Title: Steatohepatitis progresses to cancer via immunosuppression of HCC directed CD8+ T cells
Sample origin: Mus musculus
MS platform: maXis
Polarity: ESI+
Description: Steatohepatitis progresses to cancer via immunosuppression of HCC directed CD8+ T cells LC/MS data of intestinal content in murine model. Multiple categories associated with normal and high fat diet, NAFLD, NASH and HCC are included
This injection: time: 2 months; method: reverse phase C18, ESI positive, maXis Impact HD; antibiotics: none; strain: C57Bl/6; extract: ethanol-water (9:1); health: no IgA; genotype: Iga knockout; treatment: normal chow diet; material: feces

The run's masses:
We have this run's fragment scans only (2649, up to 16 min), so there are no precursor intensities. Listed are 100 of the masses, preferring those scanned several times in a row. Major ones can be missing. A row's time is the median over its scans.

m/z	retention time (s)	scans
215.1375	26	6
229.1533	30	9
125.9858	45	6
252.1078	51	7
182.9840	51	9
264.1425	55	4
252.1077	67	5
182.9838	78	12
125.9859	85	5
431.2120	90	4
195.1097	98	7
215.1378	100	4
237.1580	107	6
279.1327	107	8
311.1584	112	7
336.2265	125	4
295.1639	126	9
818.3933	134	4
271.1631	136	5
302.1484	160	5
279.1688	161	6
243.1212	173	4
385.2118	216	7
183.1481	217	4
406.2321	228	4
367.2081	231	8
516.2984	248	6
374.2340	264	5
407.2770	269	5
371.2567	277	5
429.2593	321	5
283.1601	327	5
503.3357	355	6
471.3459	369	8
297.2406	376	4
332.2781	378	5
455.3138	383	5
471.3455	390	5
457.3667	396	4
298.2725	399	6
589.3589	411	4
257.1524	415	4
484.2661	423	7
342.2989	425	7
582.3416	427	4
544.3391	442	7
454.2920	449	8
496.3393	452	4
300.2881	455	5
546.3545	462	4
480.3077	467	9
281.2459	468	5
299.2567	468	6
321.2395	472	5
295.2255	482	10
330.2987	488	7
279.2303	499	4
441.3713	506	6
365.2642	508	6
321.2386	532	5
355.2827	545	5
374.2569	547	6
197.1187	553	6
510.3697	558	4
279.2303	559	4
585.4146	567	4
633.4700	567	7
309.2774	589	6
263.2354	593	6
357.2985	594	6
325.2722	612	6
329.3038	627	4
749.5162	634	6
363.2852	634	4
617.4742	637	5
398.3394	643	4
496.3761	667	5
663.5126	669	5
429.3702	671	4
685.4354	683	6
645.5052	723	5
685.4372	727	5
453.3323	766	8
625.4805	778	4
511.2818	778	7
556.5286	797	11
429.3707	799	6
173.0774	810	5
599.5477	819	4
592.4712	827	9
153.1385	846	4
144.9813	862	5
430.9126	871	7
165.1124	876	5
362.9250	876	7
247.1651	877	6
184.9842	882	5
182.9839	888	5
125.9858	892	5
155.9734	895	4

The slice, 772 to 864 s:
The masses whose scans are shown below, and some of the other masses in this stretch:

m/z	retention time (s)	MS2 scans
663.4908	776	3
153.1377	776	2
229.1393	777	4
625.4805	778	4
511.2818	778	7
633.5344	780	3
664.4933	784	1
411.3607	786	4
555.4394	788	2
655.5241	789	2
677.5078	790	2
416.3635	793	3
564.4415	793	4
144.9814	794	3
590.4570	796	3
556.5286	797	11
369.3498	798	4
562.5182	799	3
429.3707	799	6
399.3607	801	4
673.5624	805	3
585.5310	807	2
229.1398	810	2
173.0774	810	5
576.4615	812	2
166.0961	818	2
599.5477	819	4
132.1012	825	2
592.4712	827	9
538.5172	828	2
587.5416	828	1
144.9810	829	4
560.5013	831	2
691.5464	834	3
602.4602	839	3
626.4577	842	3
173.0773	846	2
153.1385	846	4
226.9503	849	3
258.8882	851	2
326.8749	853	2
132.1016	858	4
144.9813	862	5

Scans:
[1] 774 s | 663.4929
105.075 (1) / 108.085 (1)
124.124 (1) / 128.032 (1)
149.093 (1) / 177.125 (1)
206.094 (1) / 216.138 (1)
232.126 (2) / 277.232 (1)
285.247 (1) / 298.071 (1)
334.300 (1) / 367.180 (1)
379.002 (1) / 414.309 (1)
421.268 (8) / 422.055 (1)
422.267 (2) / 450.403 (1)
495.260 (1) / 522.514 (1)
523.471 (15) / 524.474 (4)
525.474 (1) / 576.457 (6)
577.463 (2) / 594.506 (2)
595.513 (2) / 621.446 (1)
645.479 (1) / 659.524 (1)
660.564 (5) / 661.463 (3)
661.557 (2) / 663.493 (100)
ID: The ion is C36H72O8P+. A better scan would help confirm this.

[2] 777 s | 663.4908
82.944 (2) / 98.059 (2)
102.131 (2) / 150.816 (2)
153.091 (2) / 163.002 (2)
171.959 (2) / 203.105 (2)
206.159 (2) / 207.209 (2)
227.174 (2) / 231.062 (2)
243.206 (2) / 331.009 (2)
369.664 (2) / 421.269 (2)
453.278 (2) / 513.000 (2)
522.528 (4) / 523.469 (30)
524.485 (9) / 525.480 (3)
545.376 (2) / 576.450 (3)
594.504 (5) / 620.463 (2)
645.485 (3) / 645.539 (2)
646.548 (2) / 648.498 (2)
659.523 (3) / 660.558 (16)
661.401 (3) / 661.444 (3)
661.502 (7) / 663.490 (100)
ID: Tentative composition C36H72O8P+.

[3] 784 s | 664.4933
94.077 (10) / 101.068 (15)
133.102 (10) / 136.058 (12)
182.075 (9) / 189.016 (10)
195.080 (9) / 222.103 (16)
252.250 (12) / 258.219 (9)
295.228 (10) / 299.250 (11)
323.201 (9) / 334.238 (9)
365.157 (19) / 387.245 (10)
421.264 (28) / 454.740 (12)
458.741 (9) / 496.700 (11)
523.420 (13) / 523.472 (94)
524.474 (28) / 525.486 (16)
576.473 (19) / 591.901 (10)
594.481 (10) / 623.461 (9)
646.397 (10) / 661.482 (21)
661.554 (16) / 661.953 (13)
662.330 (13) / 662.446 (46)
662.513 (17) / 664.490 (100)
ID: Tentative composition C35H71NO8P+. A better scan would help confirm this.

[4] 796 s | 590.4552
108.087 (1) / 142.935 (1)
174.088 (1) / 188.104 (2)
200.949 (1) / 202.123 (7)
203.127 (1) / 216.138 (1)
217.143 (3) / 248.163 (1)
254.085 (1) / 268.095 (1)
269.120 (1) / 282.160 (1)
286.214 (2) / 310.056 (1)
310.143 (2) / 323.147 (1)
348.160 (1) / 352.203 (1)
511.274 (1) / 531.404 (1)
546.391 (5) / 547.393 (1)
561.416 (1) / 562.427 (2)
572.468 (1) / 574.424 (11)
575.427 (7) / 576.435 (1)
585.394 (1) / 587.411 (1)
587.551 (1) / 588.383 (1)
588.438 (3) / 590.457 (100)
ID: Candidate ion formulas, none certain: C32H65NO6P+, score 0.09. Losses from the precursor: C2H4 to 562.427.

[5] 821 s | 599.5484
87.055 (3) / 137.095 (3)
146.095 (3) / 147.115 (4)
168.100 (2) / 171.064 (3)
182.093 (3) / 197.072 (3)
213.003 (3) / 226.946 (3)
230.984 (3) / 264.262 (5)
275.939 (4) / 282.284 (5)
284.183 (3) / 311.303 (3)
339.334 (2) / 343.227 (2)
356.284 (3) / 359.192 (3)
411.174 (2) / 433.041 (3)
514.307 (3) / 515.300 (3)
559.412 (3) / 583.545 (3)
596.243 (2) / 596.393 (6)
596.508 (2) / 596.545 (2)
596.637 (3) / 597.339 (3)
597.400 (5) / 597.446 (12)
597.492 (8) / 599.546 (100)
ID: Tentative composition C37H72N2NaO2+. Another ion of the same compound would help confirm this.

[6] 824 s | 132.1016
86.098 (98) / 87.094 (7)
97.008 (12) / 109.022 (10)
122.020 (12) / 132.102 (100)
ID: The ion is C6H14NO2+. A better scan would help confirm this.

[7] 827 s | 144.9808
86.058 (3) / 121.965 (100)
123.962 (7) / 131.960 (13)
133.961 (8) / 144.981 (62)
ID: Reads as inorganic or metal-containing ion. (p = 0.80)

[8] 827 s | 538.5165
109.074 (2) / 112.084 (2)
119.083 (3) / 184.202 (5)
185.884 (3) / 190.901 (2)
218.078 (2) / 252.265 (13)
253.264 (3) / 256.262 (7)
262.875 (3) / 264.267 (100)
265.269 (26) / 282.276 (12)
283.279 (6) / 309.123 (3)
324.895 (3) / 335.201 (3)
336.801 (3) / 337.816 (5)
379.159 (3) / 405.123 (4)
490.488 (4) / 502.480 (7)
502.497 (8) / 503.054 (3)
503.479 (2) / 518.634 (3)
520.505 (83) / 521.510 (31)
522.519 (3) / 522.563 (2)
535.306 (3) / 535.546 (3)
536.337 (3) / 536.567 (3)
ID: ceramide; Cer 18:1;O2/16:0; C34H67NO3; [M+H]+.

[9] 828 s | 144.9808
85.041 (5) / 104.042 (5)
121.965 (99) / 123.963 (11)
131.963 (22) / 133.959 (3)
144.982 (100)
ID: Reads as inorganic or metal-containing ion. (p = 0.80)

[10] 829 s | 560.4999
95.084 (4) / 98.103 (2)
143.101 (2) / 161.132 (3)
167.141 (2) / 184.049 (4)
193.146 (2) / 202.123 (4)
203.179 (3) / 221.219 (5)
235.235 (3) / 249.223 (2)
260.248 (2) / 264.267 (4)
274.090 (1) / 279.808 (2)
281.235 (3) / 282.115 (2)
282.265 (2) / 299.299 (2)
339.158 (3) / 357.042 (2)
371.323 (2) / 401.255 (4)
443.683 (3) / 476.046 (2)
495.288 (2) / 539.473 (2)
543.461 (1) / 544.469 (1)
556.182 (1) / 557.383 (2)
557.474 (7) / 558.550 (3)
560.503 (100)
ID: Appears at about the same time as scan 8, and together they fit one molecule, C34H67NO3, as [M+H]+ there and [M+Na]+ here. Without that clue: Tentative composition C36H66NO3+. A better scan would help confirm this.

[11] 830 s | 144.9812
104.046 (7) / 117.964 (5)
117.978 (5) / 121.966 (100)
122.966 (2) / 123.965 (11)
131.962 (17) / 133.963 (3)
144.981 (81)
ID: Reads as inorganic or metal-containing ion. (p = 0.80)

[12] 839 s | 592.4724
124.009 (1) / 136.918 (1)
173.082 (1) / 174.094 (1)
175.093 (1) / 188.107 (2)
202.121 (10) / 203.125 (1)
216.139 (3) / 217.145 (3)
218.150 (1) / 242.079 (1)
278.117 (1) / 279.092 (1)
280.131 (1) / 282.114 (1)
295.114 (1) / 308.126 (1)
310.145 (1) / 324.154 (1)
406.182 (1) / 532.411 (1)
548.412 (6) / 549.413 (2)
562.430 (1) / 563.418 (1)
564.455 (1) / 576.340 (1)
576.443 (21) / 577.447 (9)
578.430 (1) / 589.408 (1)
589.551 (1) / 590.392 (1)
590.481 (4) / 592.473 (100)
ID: Candidate ion formulas, none certain: C32H66NO8+, score 0.15.

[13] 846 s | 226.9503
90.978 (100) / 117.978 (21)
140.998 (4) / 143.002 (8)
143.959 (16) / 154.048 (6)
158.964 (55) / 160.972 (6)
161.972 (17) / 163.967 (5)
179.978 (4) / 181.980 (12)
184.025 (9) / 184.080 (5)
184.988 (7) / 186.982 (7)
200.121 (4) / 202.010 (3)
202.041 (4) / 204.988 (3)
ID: Reads as salt cluster ion. (p = 0.80)

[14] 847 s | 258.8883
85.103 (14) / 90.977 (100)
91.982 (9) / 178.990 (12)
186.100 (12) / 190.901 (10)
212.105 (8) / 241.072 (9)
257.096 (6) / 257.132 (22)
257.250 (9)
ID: Probably not a sample metabolite as such: salt cluster ion, CH5O4Cl2Na3K+. A better scan would help confirm this. (p = 0.94)

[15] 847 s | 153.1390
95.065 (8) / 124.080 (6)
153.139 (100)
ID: Tentative composition C9H17N2+. A better scan would help confirm this.

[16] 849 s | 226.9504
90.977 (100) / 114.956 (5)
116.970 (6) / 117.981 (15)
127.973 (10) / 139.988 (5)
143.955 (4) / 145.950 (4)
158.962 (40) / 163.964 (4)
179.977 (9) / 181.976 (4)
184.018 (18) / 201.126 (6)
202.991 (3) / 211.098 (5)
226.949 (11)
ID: Reads as salt cluster ion. (p = 0.80)

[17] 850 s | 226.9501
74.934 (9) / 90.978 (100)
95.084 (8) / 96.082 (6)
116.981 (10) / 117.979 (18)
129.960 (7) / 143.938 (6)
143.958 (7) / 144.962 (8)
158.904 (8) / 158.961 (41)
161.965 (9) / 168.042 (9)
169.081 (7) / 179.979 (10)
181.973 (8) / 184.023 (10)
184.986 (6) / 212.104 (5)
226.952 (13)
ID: Reads as salt cluster ion. (p = 0.80)

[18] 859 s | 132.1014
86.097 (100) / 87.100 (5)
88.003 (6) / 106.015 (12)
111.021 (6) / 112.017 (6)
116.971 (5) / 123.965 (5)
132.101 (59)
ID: Tentatively Leucine, CC(C)CC(N)C(=O)O or a related isomer (C6H13NO2, [M+H]+). A better scan would help confirm this. (p = 0.67)

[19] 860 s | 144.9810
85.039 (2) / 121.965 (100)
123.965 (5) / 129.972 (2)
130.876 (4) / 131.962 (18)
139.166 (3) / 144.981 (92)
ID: Reads as inorganic or metal-containing ion. (p = 0.80)

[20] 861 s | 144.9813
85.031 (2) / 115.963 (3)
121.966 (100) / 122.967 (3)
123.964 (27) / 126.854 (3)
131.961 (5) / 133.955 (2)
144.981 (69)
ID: Reads as inorganic or metal-containing ion. (p = 0.80)

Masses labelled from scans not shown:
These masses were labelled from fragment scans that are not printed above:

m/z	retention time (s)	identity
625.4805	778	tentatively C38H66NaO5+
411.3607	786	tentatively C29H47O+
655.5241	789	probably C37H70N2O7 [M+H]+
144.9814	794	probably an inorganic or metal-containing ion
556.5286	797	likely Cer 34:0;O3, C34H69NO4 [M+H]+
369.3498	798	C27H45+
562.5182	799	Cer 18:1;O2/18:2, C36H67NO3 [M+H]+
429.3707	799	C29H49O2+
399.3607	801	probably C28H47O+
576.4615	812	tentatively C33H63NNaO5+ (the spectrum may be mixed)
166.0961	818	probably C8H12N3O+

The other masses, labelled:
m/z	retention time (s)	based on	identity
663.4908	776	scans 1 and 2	probably C36H72O8P+
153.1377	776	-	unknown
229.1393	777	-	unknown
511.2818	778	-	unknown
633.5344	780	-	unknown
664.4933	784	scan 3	tentatively C35H71NO8P+
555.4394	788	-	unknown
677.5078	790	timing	probably [M+Na]+ of the molecule that gives 655.5241 (C37H70N2O7)
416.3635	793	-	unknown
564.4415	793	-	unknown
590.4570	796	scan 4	unknown
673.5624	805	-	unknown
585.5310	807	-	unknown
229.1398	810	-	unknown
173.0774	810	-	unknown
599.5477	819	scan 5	tentatively C37H72N2NaO2+
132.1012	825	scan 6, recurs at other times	probably C6H14NO2+ (perhaps background, or a peak's tail)
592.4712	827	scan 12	unknown
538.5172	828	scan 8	Cer 18:1;O2/16:0, C34H67NO3 [M+H]+
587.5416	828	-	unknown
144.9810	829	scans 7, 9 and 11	probably an inorganic or metal-containing ion
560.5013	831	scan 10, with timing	tentatively C36H66NO3+, though it may just be [M+Na]+ of the molecule that gives 538.5172 (Cer 18:1;O2/16:0)
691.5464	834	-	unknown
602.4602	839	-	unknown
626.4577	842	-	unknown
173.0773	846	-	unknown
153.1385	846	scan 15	tentatively C9H17N2+
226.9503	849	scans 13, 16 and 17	probably a salt cluster ion
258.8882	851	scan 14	probably a salt cluster ion
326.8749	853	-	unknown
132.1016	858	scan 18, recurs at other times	tentatively Leucine or an isomer, C6H13NO2 [M+H]+ (perhaps background, or a peak's tail)
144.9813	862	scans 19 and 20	probably an inorganic or metal-containing ion

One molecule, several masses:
- At 789 s, 2 masses probably come from one molecule, C37H70N2O7: 655.5241 [M+H]+ and 677.5078 [M+Na]+.